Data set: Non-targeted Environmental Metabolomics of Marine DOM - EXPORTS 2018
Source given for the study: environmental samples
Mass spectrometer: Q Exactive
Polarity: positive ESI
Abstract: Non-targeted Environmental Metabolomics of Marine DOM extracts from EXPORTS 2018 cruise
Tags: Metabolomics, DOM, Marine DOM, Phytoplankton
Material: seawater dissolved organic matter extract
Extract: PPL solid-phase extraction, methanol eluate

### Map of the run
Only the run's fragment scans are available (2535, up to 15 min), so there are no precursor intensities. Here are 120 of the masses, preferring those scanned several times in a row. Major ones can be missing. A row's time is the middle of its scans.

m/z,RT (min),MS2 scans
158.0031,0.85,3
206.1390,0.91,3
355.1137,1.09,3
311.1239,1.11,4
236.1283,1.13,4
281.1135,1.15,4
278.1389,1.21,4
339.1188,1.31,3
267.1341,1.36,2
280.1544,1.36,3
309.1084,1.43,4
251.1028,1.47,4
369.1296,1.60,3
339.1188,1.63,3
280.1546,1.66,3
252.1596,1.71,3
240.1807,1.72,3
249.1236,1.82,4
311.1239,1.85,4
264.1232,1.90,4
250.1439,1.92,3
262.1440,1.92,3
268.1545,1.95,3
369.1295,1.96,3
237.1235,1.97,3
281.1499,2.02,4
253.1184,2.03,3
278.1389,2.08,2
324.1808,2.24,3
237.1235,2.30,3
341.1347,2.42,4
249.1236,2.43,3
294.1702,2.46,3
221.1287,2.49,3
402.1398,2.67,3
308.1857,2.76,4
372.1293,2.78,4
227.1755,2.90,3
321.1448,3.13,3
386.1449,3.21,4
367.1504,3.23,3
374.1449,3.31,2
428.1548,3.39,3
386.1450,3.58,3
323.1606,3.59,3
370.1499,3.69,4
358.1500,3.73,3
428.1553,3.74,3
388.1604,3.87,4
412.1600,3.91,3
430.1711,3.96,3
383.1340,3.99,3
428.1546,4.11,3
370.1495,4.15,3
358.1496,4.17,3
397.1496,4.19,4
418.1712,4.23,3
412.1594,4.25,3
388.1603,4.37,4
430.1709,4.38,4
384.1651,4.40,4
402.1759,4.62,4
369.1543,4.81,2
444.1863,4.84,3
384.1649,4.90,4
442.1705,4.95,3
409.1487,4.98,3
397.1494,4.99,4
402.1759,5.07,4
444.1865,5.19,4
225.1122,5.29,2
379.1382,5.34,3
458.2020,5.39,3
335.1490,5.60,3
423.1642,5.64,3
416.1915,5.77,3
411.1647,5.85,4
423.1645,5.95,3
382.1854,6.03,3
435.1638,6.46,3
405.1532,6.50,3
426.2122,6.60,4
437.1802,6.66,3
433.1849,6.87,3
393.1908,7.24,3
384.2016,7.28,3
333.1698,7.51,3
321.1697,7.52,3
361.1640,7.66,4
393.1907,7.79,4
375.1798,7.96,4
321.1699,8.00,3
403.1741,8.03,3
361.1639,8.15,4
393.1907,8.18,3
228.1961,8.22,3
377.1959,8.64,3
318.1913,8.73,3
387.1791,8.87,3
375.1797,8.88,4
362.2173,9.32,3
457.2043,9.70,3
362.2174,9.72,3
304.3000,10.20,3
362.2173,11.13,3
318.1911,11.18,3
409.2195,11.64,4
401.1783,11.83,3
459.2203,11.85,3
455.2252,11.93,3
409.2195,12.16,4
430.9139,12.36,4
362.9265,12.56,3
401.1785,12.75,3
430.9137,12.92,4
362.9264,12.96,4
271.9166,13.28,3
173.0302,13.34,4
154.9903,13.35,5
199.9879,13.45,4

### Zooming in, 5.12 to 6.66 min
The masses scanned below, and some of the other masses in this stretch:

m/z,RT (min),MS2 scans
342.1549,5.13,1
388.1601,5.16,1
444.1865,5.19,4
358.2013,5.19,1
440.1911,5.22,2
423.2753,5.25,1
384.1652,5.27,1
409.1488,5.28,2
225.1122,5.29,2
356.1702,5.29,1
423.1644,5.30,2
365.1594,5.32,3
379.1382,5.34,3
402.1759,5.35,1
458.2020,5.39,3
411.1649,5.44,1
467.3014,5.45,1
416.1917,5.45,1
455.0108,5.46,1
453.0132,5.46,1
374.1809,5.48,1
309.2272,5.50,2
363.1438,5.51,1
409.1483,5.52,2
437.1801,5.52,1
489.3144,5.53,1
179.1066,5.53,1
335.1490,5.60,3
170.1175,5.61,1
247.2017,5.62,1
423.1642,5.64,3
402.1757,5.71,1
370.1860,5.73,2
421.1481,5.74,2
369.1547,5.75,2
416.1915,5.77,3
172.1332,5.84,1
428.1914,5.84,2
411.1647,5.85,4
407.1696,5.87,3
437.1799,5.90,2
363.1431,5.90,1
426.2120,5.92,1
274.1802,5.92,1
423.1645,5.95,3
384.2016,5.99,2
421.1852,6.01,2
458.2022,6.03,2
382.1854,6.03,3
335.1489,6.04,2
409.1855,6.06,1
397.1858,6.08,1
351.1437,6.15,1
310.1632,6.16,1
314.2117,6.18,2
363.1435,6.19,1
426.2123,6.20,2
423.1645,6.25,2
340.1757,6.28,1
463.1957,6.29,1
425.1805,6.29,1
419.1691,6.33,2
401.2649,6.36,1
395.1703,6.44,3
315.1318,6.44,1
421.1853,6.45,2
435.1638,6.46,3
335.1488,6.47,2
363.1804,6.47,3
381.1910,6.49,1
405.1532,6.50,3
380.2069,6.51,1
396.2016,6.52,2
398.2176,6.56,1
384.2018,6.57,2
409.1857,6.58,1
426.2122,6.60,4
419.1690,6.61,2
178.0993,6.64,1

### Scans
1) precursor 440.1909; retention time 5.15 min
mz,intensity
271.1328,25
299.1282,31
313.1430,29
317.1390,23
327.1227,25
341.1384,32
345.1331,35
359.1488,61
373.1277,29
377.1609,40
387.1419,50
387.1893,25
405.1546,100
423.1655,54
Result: Composition C21H30NO9+; not identified further. Confidence 0.99.

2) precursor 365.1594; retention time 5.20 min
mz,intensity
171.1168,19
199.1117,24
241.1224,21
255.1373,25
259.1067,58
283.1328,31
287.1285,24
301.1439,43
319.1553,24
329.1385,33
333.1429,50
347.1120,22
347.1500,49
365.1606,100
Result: Losses from the precursor: H2O to 347.1500, 2 H2O to 329.1385, CH2O2 + H2O to 301.1439. C19H25O7+; most likely C19H24O7 as [M+H]+. No structure assigned. Confidence 0.95.

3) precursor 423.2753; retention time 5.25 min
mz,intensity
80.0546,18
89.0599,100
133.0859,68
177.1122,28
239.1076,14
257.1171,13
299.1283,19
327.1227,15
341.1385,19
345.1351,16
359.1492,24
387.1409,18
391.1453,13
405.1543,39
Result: Fragments with one fitting formula: 133.0859 C6H13O3+, 89.0599 C4H9O2+. Commonly read as 133.0859 (polyethylene glycol unit), 89.0599 (polyethylene glycol unit), though other structures fit. Formula: undetermined. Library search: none.

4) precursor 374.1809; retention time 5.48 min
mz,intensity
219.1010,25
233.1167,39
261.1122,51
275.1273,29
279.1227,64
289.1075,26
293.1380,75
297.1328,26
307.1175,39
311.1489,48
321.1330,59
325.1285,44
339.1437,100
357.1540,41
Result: C17H28NO8+; most likely C17H24O8 as [M+NH4]+. No structure assigned. Confidence 0.96.

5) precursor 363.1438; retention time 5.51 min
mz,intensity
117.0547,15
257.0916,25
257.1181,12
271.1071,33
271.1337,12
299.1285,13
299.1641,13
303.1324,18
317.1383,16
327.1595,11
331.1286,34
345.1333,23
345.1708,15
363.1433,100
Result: Losses from the precursor: H2O to 345.1333, CH2O2 to 317.1383, CH2O2 + H2O to 299.1285. C19H23O7+; most likely C19H22O7 as [M+H]+. No structure assigned. Confidence 0.84.

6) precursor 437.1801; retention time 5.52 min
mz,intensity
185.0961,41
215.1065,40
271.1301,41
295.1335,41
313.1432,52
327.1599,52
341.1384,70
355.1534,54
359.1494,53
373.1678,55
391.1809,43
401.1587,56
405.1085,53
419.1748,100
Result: Losses from the precursor: 2 H2O to 401.1587. Peaks explained: 401.1587 C22H25O7+, 359.1494 C20H23O6+, 355.1534 C21H23O5+, 341.1384 C20H21O5+. C22H29O9+; most likely C22H28O9 as [M+H]+. No structure assigned. Confidence 0.85.

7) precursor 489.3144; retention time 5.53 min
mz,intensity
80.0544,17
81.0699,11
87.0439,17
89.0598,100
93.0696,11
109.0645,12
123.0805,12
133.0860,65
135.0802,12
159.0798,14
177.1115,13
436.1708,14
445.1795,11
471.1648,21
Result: Fragments with one fitting formula: 135.0802 C9H11O+, 133.0860 C6H13O3+, 109.0645 C7H9O+, 89.0598 C4H9O2+, 87.0439 C4H7O2+. Commonly read as 133.0860 (polyethylene glycol unit), 89.0598 (polyethylene glycol unit), though other structures fit. Formula: undetermined. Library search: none.

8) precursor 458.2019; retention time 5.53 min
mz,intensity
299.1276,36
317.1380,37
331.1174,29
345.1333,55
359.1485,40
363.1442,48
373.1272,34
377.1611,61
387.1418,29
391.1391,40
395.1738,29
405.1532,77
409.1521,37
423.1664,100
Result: Peaks explained: 423.1664 C21H27O9+, 405.1532 C21H25O8+, 363.1442 C19H23O7+, 345.1333 C19H21O6+. C21H32NO10+; most likely C21H28O10 as [M+NH4]+. No structure assigned. Confidence 0.94.

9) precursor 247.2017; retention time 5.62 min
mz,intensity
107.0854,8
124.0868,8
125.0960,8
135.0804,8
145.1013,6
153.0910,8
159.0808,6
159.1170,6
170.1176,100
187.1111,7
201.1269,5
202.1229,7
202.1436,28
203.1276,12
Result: Losses from the precursor: C2H7N to 202.1436. Fragments with one fitting formula: 125.0960 C8H13O+. Candidate ion formulas, none certain: C12H27N2O3+, score 0.27. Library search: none.

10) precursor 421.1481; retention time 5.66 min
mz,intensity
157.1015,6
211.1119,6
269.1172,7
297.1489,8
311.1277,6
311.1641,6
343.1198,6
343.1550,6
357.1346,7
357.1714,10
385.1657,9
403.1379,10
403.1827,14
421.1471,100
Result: Losses from the precursor: H2O to 403.1379. Best ion formula, uncertain: C19H26NaO9+. This ion alone may not settle the call. Confidence 0.56.

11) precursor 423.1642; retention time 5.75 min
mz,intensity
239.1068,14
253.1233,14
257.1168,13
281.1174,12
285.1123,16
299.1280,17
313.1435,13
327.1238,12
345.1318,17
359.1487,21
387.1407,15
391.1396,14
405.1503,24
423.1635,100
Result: Losses from the precursor: CH2O2 + H2O to 359.1487. Peaks explained: 359.1487 C20H23O6+, 299.1280 C18H19O4+. C21H27O9+; most likely C21H26O9 as [M+H]+. No structure assigned. Confidence 0.86.

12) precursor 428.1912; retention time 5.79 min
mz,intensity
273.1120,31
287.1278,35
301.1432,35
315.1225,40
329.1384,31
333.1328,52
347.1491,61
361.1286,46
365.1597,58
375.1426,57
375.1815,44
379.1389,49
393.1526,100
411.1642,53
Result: Losses from the precursor: NH3 to 411.1642. Assigned ions: 411.1642 C20H27O9+, 365.1597 C19H25O7+, 347.1491 C19H23O6+, 333.1328 C18H21O6+. C20H30NO9+; most likely C20H26O9 as [M+NH4]+. No structure assigned. Confidence 0.98.

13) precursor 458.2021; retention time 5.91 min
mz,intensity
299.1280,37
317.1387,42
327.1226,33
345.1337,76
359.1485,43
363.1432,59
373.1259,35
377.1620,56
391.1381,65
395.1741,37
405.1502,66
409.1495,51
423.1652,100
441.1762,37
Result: C21H32NO10+; most likely C21H28O10 as [M+NH4]+. No structure assigned. Confidence 0.97.

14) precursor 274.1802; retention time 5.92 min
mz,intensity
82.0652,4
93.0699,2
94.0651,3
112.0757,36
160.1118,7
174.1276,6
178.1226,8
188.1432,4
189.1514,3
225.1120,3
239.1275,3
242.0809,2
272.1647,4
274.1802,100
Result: Fragment formulas: 188.1432 C13H18N+, 178.1226 C11H16NO+, 174.1276 C12H16N+, 160.1118 C11H14N+, 112.0757 C6H10NO+, 82.0652 C5H8N+. Composition C17H24NO2+; not identified further. Confidence 1.00.

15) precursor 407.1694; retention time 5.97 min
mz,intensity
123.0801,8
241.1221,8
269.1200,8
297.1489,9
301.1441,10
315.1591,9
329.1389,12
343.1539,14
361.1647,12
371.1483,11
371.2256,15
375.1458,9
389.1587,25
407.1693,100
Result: Losses from the precursor: H2O to 389.1587, 2 H2O to 371.1483, CH2O2 to 361.1647, CH2O2 + H2O to 343.1539. C21H27O8+; most likely C21H26O8 as [M+H]+. No structure assigned. Confidence 0.79.

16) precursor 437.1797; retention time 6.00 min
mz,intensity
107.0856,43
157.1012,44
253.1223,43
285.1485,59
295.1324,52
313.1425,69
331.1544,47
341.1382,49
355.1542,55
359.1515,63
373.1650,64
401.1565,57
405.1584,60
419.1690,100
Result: Losses from the precursor: H2O to 419.1690. C22H29O9+; most likely C22H28O9 as [M+H]+. No structure assigned. Confidence 0.83. Class: Prenol lipids.

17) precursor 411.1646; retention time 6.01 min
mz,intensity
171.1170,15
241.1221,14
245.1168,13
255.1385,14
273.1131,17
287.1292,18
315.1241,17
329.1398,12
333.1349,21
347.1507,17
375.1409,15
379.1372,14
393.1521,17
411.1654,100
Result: Fragment formulas: 273.1131 C16H17O4+, 241.1221 C16H17O2+, 171.1170 C13H15+. C20H27O9+; most likely C20H26O9 as [M+H]+. No structure assigned. Confidence 0.84.

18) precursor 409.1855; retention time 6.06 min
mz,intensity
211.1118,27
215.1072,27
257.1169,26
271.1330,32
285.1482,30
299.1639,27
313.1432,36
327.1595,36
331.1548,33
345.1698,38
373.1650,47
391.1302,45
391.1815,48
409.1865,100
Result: Losses from the precursor: 2 H2O to 373.1650, CH2O2 + H2O to 345.1698. Assigned ions: 373.1650 C21H25O6+, 345.1698 C20H25O5+, 331.1548 C19H23O5+, 327.1595 C20H23O4+, 313.1432 C19H21O4+, 271.1330 C17H19O3+. Best ion formula, uncertain: C21H29O8+. Confidence 0.61. Class: Prenol lipids.

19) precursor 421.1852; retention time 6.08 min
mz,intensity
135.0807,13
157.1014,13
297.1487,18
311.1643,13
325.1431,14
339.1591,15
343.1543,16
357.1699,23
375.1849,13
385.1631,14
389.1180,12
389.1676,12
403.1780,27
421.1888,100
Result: Losses from the precursor: 2 H2O to 385.1631, CH2O2 + H2O to 357.1699. Peaks explained: 357.1699 C21H25O5+, 343.1543 C20H23O5+, 339.1591 C21H23O4+, 325.1431 C20H21O4+, 297.1487 C19H21O3+, 135.0807 C9H11O+. Best ion formula, uncertain: C22H29O8+. Confidence 0.87.

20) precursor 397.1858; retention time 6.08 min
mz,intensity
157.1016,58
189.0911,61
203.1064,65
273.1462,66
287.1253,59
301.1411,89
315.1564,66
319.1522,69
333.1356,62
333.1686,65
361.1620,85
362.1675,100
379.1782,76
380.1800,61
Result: Composition C20H29O8+; not identified further. This ion alone may not settle the call.

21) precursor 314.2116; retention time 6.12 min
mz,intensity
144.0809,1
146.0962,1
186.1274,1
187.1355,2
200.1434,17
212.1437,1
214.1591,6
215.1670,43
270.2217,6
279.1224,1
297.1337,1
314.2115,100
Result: Losses from the precursor: CO2 to 270.2217. Composition C20H28NO2+; not identified further. This scan alone may not settle the call. Confidence 0.91.

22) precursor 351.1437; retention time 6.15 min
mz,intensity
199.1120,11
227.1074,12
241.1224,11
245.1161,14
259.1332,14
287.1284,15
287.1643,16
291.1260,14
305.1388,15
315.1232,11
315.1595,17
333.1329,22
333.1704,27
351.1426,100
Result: Losses from the precursor: H2O to 333.1329, 2 H2O to 315.1232, CH2O2 to 305.1388, CH2O2 + H2O to 287.1284. C18H23O7+; most likely C18H22O7 as [M+H]+. No structure assigned. Confidence 0.88.

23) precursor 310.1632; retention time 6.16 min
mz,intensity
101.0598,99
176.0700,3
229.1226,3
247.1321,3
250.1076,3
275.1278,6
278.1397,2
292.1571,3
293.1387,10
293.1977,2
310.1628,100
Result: C14H25NNaO5+; most likely C14H25NO5 as [M+Na]+. No structure assigned. Confidence 0.93. Class: Fatty Acyls. This ion alone may not settle the call.

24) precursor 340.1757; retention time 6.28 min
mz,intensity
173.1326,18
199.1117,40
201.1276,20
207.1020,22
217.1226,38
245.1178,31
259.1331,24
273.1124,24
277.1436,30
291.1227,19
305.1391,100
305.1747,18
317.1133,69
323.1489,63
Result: Fragments: 323.1489 C17H23O6+, 305.1391 C17H21O5+. C17H26NO6+; most likely C17H22O6 as [M+NH4]+. No structure assigned. Confidence 0.95.

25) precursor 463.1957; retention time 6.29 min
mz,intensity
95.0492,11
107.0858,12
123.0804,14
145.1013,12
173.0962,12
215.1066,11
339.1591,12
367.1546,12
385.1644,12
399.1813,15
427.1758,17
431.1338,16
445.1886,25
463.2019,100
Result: Losses from the precursor: 2 H2O to 427.1758. Best ion formula, uncertain: C24H31O9+. Confidence 0.57.

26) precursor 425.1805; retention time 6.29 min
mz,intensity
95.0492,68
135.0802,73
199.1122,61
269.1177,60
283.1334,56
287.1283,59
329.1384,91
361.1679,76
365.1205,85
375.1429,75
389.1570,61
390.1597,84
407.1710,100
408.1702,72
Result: Assigned product ions: 407.1710 C21H27O8+, 375.1429 C20H23O7+, 329.1384 C19H21O5+. Composition C21H29O9+; not identified further. Confidence 0.95.

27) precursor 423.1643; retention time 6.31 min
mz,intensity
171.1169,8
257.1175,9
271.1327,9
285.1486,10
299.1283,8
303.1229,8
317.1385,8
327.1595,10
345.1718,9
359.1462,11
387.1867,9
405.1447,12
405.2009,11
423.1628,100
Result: Best ion formula, uncertain: C21H27O9+. This scan alone may not settle the call. Confidence 0.72.

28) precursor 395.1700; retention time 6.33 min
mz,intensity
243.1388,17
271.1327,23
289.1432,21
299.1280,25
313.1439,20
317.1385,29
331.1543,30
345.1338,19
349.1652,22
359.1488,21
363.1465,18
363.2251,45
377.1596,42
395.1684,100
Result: Losses from the precursor: H2O to 377.1596, 2 H2O to 359.1488, CH2O2 to 349.1652, CH2O2 + H2O to 331.1543. Fragment formulas: 377.1596 C20H25O7+, 331.1543 C19H23O5+, 317.1385 C18H21O5+. C20H27O8+; most likely C20H26O8 as [M+H]+. No structure assigned. Confidence 0.85.

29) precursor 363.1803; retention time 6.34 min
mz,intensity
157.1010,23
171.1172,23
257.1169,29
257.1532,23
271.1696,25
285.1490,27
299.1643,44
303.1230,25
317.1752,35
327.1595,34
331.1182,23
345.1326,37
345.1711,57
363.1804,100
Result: Losses from the precursor: H2O to 345.1711, 2 H2O to 327.1595, CH2O2 to 317.1752, CH2O2 + H2O to 299.1643. C20H27O6+; most likely C20H26O6 as [M+H]+. No structure assigned. Confidence 0.89.

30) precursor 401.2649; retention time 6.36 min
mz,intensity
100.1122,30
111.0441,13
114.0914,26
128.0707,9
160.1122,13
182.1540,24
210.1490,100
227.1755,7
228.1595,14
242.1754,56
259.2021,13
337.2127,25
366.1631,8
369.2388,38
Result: C20H37N2O6+; most likely C20H36N2O6 as [M+H]+. No structure assigned. Confidence 0.97.
Ranked candidates for C20H36N2O6 [M+H]+: 0.24 COC(=O)CCCCC(=O)NCCCCCCNC(=O)CCCCC(=O)OC; 0.03 O=C(O)CCCCCC(=O)NCCCCCCNC(=O)CCCCCC(=O)O; 0.73 not listed

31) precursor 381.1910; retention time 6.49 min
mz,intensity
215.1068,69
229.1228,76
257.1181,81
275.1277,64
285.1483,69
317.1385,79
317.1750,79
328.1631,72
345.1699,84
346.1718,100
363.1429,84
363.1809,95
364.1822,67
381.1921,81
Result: Losses from the precursor: H2O to 363.1809, 2 H2O to 345.1699, CH2O2 + H2O to 317.1750. Composition C20H29O7+; not identified further. Confidence 0.91.

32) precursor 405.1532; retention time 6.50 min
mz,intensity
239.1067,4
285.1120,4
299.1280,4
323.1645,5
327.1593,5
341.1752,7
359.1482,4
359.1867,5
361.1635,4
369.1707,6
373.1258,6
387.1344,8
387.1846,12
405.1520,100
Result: Losses from the precursor: CO2 to 361.1635, CH2O2 to 359.1482. Formula: undetermined. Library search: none.

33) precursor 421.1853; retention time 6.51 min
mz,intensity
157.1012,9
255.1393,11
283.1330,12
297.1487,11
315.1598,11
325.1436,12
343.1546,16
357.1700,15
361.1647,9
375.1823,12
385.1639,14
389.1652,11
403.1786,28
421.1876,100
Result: Losses from the precursor: 2 H2O to 385.1639, C2H4O2 to 361.1647, CH2O2 + H2O to 357.1700. Assigned ions: 385.1639 C22H25O6+, 357.1700 C21H25O5+, 343.1546 C20H23O5+, 325.1436 C20H21O4+. C22H29O8+; most likely C22H28O8 as [M+H]+. No structure assigned. Confidence 0.81.

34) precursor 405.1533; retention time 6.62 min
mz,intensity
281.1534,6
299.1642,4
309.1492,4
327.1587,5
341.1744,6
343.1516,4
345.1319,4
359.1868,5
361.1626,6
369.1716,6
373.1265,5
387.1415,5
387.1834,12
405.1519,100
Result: Losses from the precursor: CH4O to 373.1265, CO2 to 361.1626, C2H4O2 to 345.1319. Best ion formula, uncertain: C19H26NaO8+. This ion alone may not settle the call. Confidence 0.52.

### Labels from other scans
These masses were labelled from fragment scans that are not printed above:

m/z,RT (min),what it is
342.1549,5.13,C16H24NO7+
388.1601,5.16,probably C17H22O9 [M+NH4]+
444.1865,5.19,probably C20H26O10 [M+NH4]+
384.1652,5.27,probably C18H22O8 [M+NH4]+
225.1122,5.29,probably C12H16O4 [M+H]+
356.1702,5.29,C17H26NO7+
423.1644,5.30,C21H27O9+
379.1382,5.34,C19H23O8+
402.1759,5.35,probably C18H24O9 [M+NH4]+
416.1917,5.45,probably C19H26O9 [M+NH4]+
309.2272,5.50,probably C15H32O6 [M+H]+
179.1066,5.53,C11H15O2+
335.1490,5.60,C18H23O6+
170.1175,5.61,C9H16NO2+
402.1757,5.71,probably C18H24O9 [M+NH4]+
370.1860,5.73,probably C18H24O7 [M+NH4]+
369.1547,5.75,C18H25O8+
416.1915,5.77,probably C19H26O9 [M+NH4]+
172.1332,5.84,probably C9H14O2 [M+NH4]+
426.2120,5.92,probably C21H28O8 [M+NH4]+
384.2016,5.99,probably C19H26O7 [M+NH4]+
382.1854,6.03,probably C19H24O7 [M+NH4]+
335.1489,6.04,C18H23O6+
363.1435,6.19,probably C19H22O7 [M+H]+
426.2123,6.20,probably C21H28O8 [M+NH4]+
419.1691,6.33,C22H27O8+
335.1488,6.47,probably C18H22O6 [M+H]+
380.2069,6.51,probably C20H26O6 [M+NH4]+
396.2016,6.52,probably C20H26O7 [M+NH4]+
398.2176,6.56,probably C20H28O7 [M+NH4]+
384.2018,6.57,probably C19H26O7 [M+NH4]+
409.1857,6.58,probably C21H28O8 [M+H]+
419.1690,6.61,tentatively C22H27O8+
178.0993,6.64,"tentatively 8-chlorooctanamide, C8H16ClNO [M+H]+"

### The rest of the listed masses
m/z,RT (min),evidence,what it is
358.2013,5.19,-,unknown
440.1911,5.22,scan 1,C21H30NO9+
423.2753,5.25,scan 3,unknown
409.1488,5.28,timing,probably [M+H-H2O]+ of the molecule that gives 444.1865 (C20H26O10)
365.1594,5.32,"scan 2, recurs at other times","probably C19H24O7 [M+H]+ (perhaps background, or a peak's tail)"
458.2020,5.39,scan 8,probably C21H28O10 [M+NH4]+
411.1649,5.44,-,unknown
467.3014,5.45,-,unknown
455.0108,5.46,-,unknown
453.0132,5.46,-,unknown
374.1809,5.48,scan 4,probably C17H24O8 [M+NH4]+
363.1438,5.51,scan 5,probably C19H22O7 [M+H]+
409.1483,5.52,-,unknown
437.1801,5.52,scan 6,probably C22H28O9 [M+H]+
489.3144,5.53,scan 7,unknown
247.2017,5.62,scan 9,unknown
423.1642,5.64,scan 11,probably C21H26O9 [M+H]+
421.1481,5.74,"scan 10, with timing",probably [M+Na]+ of the molecule that gives 416.1915 (C19H26O9)
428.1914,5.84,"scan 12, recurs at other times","probably C20H26O9 [M+NH4]+ (perhaps background, or a peak's tail)"
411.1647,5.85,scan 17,probably C20H26O9 [M+H]+
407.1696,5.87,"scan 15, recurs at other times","probably C21H26O8 [M+H]+ (perhaps background, or a peak's tail)"
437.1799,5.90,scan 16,probably C22H28O9 [M+H]+
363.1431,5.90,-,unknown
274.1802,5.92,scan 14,C17H24NO2+
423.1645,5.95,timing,probably [M+H-H2O]+ of the molecule that gives 458.2022 (C21H28O10)
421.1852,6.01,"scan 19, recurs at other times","tentatively C22H29O8+ (perhaps background, or a peak's tail)"
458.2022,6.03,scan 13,probably C21H28O10 [M+NH4]+
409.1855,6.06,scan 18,tentatively C21H29O8+
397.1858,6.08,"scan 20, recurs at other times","probably C20H29O8+ (perhaps background, or a peak's tail)"
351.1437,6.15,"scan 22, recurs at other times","probably C18H22O7 [M+H]+ (perhaps background, or a peak's tail)"
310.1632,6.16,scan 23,probably C14H25NO5 [M+Na]+
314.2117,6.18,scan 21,probably C20H28NO2+
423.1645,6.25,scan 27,tentatively C21H27O9+
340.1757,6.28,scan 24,probably C17H22O6 [M+NH4]+
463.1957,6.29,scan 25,tentatively C24H31O9+
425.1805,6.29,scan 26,C21H29O9+
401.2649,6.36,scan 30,probably C20H36N2O6 [M+H]+
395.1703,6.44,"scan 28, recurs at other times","probably C20H26O8 [M+H]+ (perhaps background, or a peak's tail)"
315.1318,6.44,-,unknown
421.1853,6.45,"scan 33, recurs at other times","probably C22H28O8 [M+H]+ (perhaps background, or a peak's tail)"
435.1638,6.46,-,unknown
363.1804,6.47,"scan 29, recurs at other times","probably C20H26O6 [M+H]+ (perhaps background, or a peak's tail)"
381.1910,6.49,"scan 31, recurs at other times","C20H29O7+ (perhaps background, or a peak's tail)"
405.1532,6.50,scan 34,tentatively C19H26NaO8+
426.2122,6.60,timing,probably [M+NH4]+ of the molecule that gives 409.1857 (C21H28O8)

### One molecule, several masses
- At 5.19 min, 2 masses probably come from one molecule, C20H26O10: 444.1865 [M+NH4]+ and 409.1488 [M+H-H2O]+.
- At 5.77 min, 2 masses probably come from one molecule, C19H26O9: 416.1915 [M+NH4]+ and 421.1481 [M+Na]+.
- At 6.03 min, 2 masses probably come from one molecule, C21H28O10: 458.2022 [M+NH4]+ and 423.1645 [M+H-H2O]+.
- At 6.58 min, 2 masses probably come from one molecule, C21H28O8: 409.1857 [M+H]+ and 426.2122 [M+NH4]+.